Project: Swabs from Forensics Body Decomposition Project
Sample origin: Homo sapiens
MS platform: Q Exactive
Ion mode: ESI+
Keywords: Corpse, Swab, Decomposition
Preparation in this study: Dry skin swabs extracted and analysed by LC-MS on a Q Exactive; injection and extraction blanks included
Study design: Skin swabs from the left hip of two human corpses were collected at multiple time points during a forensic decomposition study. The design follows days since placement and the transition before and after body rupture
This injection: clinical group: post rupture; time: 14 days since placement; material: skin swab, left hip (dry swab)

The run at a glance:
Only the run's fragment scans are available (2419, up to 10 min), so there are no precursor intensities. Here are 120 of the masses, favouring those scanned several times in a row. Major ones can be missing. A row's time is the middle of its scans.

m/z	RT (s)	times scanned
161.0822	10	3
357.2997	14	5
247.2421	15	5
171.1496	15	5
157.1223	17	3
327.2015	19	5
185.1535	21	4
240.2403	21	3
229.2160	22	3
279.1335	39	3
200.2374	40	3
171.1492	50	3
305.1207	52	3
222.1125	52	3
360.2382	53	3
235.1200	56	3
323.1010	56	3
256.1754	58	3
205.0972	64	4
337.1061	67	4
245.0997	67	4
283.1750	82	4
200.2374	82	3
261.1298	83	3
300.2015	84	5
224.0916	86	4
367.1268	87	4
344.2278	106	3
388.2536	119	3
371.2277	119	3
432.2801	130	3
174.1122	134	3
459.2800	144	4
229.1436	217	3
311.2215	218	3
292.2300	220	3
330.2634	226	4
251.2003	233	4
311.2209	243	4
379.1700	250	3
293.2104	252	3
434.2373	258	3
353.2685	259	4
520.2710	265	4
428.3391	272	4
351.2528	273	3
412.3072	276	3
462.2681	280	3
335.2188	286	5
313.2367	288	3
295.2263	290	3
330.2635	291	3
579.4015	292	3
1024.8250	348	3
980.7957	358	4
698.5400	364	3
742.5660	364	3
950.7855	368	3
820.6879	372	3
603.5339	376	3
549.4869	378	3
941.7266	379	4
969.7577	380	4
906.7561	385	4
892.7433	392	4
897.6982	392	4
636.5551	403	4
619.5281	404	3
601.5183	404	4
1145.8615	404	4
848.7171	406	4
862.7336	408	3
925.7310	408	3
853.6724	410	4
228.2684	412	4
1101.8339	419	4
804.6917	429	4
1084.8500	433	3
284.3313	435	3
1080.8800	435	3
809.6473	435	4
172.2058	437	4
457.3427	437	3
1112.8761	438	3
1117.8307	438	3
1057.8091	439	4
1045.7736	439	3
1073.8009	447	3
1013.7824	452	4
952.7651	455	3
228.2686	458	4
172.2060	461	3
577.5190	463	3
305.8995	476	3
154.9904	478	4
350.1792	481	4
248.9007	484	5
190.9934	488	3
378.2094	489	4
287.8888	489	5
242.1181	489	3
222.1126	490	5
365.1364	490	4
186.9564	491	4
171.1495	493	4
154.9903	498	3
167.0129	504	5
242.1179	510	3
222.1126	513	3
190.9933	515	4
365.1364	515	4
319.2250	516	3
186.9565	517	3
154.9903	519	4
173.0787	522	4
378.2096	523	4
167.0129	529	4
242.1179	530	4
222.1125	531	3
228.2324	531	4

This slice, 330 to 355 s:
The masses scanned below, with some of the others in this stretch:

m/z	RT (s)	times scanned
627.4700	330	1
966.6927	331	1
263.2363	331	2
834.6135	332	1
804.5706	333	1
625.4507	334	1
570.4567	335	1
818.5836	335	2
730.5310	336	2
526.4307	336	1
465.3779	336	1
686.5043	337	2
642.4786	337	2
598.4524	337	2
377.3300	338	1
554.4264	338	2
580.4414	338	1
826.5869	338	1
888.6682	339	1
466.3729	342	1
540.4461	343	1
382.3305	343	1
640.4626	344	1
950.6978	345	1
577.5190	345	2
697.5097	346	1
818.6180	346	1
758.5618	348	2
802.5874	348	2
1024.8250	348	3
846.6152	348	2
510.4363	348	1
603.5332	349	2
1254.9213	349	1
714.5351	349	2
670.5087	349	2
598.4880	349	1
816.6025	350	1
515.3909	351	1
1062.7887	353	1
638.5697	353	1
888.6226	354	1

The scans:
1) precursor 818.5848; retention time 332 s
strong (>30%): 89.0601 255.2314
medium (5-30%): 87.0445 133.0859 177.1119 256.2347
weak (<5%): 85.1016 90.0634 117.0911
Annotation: [M+NH4]+ of C40H80O15; probably CCCCCCCCCCCCCC(=O)OCCOCCOCCOCCOCCOCCOCCOCCOCCOCCOCCOCCOCCO or a near isomer.
Peak formulas, by exact mass:
- 87.0445 C4H7O2+
- 89.0601 C4H9O2+
- 177.1119 C8H17O4+
- 255.2314 C16H31O2+

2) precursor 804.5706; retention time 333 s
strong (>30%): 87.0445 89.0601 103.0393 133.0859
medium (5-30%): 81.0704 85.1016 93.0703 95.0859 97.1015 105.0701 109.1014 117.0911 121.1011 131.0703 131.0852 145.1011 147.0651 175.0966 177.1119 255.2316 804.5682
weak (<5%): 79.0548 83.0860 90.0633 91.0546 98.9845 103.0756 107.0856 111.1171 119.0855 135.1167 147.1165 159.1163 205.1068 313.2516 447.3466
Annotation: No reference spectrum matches. No formula scored well. Low-mass fragments fit 145.1011 C11H13+, 131.0852 C10H11+, 109.1014 C8H13+, 105.0701 C8H9+, 103.0393 C4H7O3+, 97.1015 C7H13+, 95.0859 C7H11+, 93.0703 C7H9+, 89.0601 C4H9O2+, 87.0445 C4H7O2+, 85.1016 C6H13+, 81.0704 C6H9+. Commonly read as 89.0601 (polyethylene glycol unit), though other structures fit.

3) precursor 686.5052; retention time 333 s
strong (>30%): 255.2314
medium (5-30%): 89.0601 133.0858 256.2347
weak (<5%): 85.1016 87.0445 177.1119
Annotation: Tentatively CCCCCCCCCCCCCC(=O)OCCOCCOCCOCCOCCOCCOCCOCCOCCOCCO or a related isomer (C34H68O12, [M+NH4]+).
Peak formulas, by exact mass:
- 89.0601 C4H9O2+
- 177.1119 C8H17O4+
- 255.2314 C16H31O2+

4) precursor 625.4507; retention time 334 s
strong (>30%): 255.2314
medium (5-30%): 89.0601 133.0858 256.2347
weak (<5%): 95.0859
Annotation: [M+H]+ of C32H64O11; probably CCCCCCCCCCCCCC(=O)OCCOCCOCCOCCOCCOCCOCCOCCOCCO or a near isomer.
Peak formulas, by exact mass:
- 89.0601 C4H9O2+
- 255.2314 C16H31O2+

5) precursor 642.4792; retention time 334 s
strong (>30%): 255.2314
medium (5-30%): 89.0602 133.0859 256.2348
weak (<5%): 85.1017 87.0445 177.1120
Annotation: Elutes with scan 4, and the two masses fit one molecule, C32H64O11, as [M+H]+ there and [M+NH4]+ here. Tentatively CCCCCCCCCCCCCC(=O)OCCOCCOCCOCCOCCOCCOCCOCCOCCO or a related isomer (C32H64O11, [M+NH4]+).
Peak formulas, by exact mass:
- 89.0602 C4H9O2+
- 177.1120 C8H17O4+
- 255.2314 C16H31O2+

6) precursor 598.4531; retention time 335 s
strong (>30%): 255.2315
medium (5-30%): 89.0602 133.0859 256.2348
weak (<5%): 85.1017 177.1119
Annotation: Tentatively CCCCCCCCCCCCCC(=O)OCCOCCOCCOCCOCCOCCOCCOCCO or a related isomer (C30H60O10, [M+NH4]+).
Peak formulas, by exact mass:
- 89.0602 C4H9O2+
- 177.1119 C8H17O4+
- 255.2315 C16H31O2+

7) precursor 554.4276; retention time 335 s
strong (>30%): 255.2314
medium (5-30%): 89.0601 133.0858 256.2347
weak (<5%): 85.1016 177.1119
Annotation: [M+NH4]+ of C28H56O9; probably CCCCCCCCCCCCCC(=O)OCCOCCOCCOCCOCCOCCOCCO or a near isomer.
Peak formulas, by exact mass:
- 85.1016 C6H13+
- 89.0601 C4H9O2+
- 255.2314 C16H31O2+

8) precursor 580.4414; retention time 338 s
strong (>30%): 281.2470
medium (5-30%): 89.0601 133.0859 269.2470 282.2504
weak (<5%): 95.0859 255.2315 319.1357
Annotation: Ion C30H62NO9+, likely [M+NH4]+ of C30H58O9; structure open.
Candidates for C30H58O9 [M+NH4]+, with the chance of each:
- CCCCCCC=CCCCCCCCC(=O)OCCOCCOCCOCCOCCOCCOCCO (in silico), p=20%
- not listed, p=80%
Peak formulas, by exact mass:
- 89.0601 C4H9O2+
- 269.2470 C17H33O2+
- 281.2470 C18H33O2+

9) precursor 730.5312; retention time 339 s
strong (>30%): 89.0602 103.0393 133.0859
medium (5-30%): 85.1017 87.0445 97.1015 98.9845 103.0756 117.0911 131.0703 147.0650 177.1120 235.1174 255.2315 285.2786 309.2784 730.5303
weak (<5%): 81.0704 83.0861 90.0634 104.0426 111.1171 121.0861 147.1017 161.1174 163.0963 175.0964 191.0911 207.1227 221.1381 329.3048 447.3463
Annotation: Tentatively CCCCCCCCCCCCCCOCCOCCOCCOCCOCCOCCOCCOCCOCCOCCOCC(=O)O or a related isomer (C36H72O13, [M+NH4]+).
Candidates for C36H72O13 [M+NH4]+, with the chance of each:
- CCCCCCCCCCCCCCOCCOCCOCCOCCOCCOCCOCCOCCOCCOCCOCC(=O)O, p=38%
- not listed, p=62%
Peak formulas, by exact mass:
- 83.0861 C6H11+
- 85.1017 C6H13+
- 87.0445 C4H7O2+
- 89.0602 C4H9O2+
- 97.1015 C7H13+
- 103.0393 C4H7O3+
- 103.0756 C5H11O2+
- 117.0911 C6H13O2+
- 131.0703 C6H11O3+
- 147.0650 C6H11O4+
- 177.1120 C8H17O4+
- 191.0911 C8H15O5+
- 235.1174 C10H19O6+
- 255.2315 C16H31O2+
- 285.2786 C18H37O2+
- 309.2784 C20H37O2+
- 730.5303 precursor

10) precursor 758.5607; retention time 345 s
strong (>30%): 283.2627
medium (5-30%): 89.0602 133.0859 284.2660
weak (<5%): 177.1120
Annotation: [M+NH4]+ of C38H76O13; probably CCCCCCCCCCCCCCCC(=O)OCCOCCOCCOCCOCCOCCOCCOCCOCCOCCOCCO or a near isomer.
Peak formulas, by exact mass:
- 89.0602 C4H9O2+
- 283.2627 C18H35O2+

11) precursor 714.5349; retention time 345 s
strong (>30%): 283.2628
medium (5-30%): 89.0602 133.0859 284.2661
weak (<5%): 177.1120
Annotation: [M+NH4]+ of C36H72O12; probably CCCCCCCCCCCCCCCC(=O)OCCOCCOCCOCCOCCOCCOCCOCCOCCOCCO or a near isomer.
Peak formulas, by exact mass:
- 89.0602 C4H9O2+
- 283.2628 C18H35O2+

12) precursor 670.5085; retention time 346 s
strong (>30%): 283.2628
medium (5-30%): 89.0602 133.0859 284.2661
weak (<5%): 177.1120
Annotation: [M+NH4]+ of C34H68O11; probably CCCCCCCCCCCCCCCC(=O)OCCOCCOCCOCCOCCOCCOCCOCCOCCO or a near isomer.
Peak formulas, by exact mass:
- 89.0602 C4H9O2+
- 283.2628 C18H35O2+

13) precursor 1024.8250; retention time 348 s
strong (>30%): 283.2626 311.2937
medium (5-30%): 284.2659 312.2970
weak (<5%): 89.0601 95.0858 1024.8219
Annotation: Best ion formula, uncertain: C56H114NO14+.
Candidates for C56H110O14 [M+NH4]+, with the chance of each:
- CCCCCCCCCCCCCCCCCC(=O)OCCOCCOCCOCCOCCOCCOCCOCCOCCOCCOCCOC(=O)CCCCCCCCCCCCCCC, p=39%
- not listed, p=61%
Peak formulas, by exact mass:
- 283.2626 C18H35O2+
- 311.2937 C20H39O2+
- 1024.8219 precursor

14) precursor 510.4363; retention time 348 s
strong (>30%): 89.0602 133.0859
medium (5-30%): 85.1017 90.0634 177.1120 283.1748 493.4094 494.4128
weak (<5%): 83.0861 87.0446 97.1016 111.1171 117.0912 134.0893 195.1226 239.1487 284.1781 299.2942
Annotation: Tentatively CCCCCCCCCCCCCCCOCCOCCOCCOCCOCCOCCO or a related isomer (C27H56O7, [M+NH4]+).
Peak formulas, by exact mass:
- 85.1017 C6H13+
- 97.1016 C7H13+
- 283.1748 C12H27O7+
- 493.4094 C27H57O7+ (loss of NH3)

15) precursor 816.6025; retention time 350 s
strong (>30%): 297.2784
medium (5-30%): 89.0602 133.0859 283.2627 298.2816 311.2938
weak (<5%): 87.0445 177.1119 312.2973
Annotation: Ion C41H86NO14+, likely [M+NH4]+ of C41H82O14; structure open.
Candidates for C41H82O14 [M+NH4]+, with the chance of each:
- CCCCCCCCCCCCCCCCC(=O)OCCOCCOCCOCCOCCOCCOCCOCCOCCOCCOCCOCCO (in silico), p=19%
- not listed, p=81%
Peak formulas, by exact mass:
- 89.0602 C4H9O2+
- 177.1119 C8H17O4+
- 283.2627 C18H35O2+
- 297.2784 C19H37O2+
- 311.2938 C20H39O2+

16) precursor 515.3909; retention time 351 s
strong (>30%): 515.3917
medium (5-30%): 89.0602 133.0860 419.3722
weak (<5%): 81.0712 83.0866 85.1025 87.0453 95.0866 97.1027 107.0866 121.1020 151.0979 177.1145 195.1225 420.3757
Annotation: Elutes with scan 14, and together they fit one molecule, C27H56O7, as [M+NH4]+ there and [M+Na]+ here. So this ion is probably C27H56NaO7+.
Peak formulas, by exact mass:
- 83.0866 C6H11+
- 95.0866 C7H11+
- 107.0866 C8H11+
- 195.1225 C8H19O5+
- 419.3722 C24H51O5+ (loss of C3H5NaO2)
- 515.3917 precursor

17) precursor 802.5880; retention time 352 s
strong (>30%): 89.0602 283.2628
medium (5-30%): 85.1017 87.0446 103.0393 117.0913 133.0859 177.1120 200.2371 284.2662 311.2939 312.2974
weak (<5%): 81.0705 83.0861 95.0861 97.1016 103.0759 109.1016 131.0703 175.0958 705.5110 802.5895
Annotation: Tentatively CCCCCCCCCCCCCCCC(=O)OCCOCCOCCOCCOCCOCCOCCOCCOCCOCCOCCOCCO or a related isomer (C40H80O14, [M+NH4]+).
Peak formulas, by exact mass:
- 85.1017 C6H13+
- 87.0446 C4H7O2+
- 89.0602 C4H9O2+
- 103.0393 C4H7O3+
- 117.0913 C6H13O2+
- 177.1120 C8H17O4+
- 200.2371 C13H30N+
- 283.2628 C18H35O2+
- 311.2939 C20H39O2+
- 802.5895 precursor

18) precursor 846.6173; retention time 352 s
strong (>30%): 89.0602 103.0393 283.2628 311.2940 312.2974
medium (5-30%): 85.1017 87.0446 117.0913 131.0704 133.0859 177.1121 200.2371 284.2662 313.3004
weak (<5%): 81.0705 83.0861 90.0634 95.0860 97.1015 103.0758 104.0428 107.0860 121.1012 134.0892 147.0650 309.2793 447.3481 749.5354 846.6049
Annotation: Tentatively CCCCCCCCCCCCCCCC(=O)OCCOCCOCCOCCOCCOCCOCCOCCOCCOCCOCCOCCOCCO or a related isomer (C42H84O15, [M+NH4]+). A better scan would help confirm this.
Peak formulas, by exact mass:
- 81.0705 C6H9+
- 85.1017 C6H13+
- 87.0446 C4H7O2+
- 89.0602 C4H9O2+
- 95.0860 C7H11+
- 103.0393 C4H7O3+
- 117.0913 C6H13O2+
- 131.0704 C6H11O3+
- 147.0650 C6H11O4+
- 177.1121 C8H17O4+
- 200.2371 C13H30N+
- 283.2628 C18H35O2+
- 311.2940 C20H39O2+

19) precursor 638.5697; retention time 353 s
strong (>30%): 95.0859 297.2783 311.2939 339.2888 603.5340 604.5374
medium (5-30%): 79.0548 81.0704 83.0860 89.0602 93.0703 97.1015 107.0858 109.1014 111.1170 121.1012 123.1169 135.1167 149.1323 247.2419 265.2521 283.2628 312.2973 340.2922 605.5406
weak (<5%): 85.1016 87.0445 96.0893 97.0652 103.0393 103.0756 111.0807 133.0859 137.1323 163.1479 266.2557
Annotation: DG 18:1_18:1, C39H72O5, [M+NH4]+; diacylglycerol by its class-specific fragments.
Peak formulas, by exact mass:
- 79.0548 C6H7+
- 81.0704 C6H9+
- 83.0860 C6H11+
- 87.0445 C4H7O2+
- 93.0703 C7H9+
- 95.0859 C7H11+
- 97.1015 C7H13+
- 107.0858 C8H11+
- 109.1014 C8H13+
- 111.1170 C8H15+
- 123.1169 C9H15+
- 135.1167 C10H15+
- 149.1323 C11H17+
- 247.2419 C18H31+
- 265.2521 C18H33O+
- 283.2628 C18H35O2+
- 297.2783 C19H37O2+
- 311.2939 C20H39O2+
- 339.2888 C21H39O3+
- 603.5340 C39H71O4+ (loss of H2O + NH3)

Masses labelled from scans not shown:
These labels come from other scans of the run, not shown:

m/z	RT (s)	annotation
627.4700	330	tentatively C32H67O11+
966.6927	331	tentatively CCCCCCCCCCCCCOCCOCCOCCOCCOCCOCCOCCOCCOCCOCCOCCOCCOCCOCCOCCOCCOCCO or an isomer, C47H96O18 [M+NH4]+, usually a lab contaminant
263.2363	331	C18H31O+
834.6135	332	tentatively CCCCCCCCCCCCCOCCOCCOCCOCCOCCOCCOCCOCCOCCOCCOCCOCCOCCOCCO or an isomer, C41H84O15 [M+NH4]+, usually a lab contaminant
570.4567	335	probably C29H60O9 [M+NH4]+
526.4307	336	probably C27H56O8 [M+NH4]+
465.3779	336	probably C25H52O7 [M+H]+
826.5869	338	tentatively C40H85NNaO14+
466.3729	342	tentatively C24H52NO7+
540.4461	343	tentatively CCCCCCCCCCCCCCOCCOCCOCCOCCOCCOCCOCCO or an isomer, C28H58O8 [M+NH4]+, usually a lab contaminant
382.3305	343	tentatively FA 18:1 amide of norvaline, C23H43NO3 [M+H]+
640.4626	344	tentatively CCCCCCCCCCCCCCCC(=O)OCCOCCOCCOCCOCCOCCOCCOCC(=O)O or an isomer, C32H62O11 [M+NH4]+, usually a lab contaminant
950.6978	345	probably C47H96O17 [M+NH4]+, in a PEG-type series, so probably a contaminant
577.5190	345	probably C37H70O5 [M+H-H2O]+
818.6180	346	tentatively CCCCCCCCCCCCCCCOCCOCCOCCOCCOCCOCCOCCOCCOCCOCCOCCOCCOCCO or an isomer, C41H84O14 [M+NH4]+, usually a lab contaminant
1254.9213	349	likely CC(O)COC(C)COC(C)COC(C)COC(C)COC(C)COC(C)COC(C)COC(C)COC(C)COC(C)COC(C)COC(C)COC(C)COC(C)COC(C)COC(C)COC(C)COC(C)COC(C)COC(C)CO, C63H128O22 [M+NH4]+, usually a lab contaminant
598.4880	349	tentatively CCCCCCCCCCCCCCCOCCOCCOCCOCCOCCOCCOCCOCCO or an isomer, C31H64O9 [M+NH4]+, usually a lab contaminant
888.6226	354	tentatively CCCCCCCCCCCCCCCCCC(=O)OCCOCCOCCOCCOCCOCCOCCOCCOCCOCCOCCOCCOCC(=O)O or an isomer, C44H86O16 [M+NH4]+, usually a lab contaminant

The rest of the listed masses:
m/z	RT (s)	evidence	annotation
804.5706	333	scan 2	no label
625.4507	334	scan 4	likely CCCCCCCCCCCCCC(=O)OCCOCCOCCOCCOCCOCCOCCOCCOCCO or an isomer, C32H64O11 [M+H]+, usually a lab contaminant
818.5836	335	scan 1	likely CCCCCCCCCCCCCC(=O)OCCOCCOCCOCCOCCOCCOCCOCCOCCOCCOCCOCCOCCO or an isomer, C40H80O15 [M+NH4]+, usually a lab contaminant
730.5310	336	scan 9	tentatively CCCCCCCCCCCCCCOCCOCCOCCOCCOCCOCCOCCOCCOCCOCCOCC(=O)O or an isomer, C36H72O13 [M+NH4]+, usually a lab contaminant
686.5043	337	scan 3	tentatively CCCCCCCCCCCCCC(=O)OCCOCCOCCOCCOCCOCCOCCOCCOCCOCCO or an isomer, C34H68O12 [M+NH4]+, usually a lab contaminant
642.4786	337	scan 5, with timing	probably [M+NH4]+ of the molecule that gives 625.4507 (C32H64O11), usually a lab contaminant
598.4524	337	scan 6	tentatively CCCCCCCCCCCCCC(=O)OCCOCCOCCOCCOCCOCCOCCOCCO or an isomer, C30H60O10 [M+NH4]+, usually a lab contaminant
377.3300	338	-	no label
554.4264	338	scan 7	likely CCCCCCCCCCCCCC(=O)OCCOCCOCCOCCOCCOCCOCCO or an isomer, C28H56O9 [M+NH4]+, usually a lab contaminant
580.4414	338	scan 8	probably C30H58O9 [M+NH4]+, in a PEG-type series, so probably a contaminant
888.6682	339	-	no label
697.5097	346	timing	probably [M+H]+ of the molecule that gives 714.5351 (C36H72O12), usually a lab contaminant
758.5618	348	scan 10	likely CCCCCCCCCCCCCCCC(=O)OCCOCCOCCOCCOCCOCCOCCOCCOCCOCCOCCO or an isomer, C38H76O13 [M+NH4]+, usually a lab contaminant
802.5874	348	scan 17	tentatively CCCCCCCCCCCCCCCC(=O)OCCOCCOCCOCCOCCOCCOCCOCCOCCOCCOCCOCCO or an isomer, C40H80O14 [M+NH4]+, usually a lab contaminant
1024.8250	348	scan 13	tentatively C56H114NO14+
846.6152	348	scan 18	tentatively CCCCCCCCCCCCCCCC(=O)OCCOCCOCCOCCOCCOCCOCCOCCOCCOCCOCCOCCOCCO or an isomer, C42H84O15 [M+NH4]+, usually a lab contaminant
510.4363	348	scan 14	tentatively CCCCCCCCCCCCCCCOCCOCCOCCOCCOCCOCCO or an isomer, C27H56O7 [M+NH4]+, usually a lab contaminant
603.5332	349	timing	probably [M+H-H2O]+ of the molecule that gives 638.5697 (DG 18:1_18:1)
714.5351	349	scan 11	likely CCCCCCCCCCCCCCCC(=O)OCCOCCOCCOCCOCCOCCOCCOCCOCCOCCO or an isomer, C36H72O12 [M+NH4]+, usually a lab contaminant
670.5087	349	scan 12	likely CCCCCCCCCCCCCCCC(=O)OCCOCCOCCOCCOCCOCCOCCOCCOCCO or an isomer, C34H68O11 [M+NH4]+, usually a lab contaminant
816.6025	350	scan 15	probably C41H82O14 [M+NH4]+
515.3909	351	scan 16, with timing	probably [M+Na]+ of the molecule that gives 510.4363 (tentatively CCCCCCCCCCCCCCCOCCOCCOCCOCCOCCOCCO or an isomer), usually a lab contaminant
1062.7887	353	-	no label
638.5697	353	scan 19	DG 18:1_18:1, C39H72O5 [M+NH4]+

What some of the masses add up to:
- At 334 s, 2 masses probably come from one molecule, likely CCCCCCCCCCCCCC(=O)OCCOCCOCCOCCOCCOCCOCCOCCOCCO or an isomer (C32H64O11), usually a lab contaminant: 625.4507 [M+H]+ and 642.4786 [M+NH4]+.
- At 348 s, 2 masses probably come from one molecule, tentatively CCCCCCCCCCCCCCCOCCOCCOCCOCCOCCOCCO or an isomer (C27H56O7), usually a lab contaminant: 510.4363 [M+NH4]+ and 515.3909 [M+Na]+.
- At 349 s, 2 masses probably come from one molecule, likely CCCCCCCCCCCCCCCC(=O)OCCOCCOCCOCCOCCOCCOCCOCCOCCOCCO or an isomer (C36H72O12), usually a lab contaminant: 714.5351 [M+NH4]+ and 697.5097 [M+H]+.
- At 353 s, 2 masses probably come from one molecule, DG 18:1_18:1 (C39H72O5): 638.5697 [M+NH4]+ and 603.5332 [M+H-H2O]+.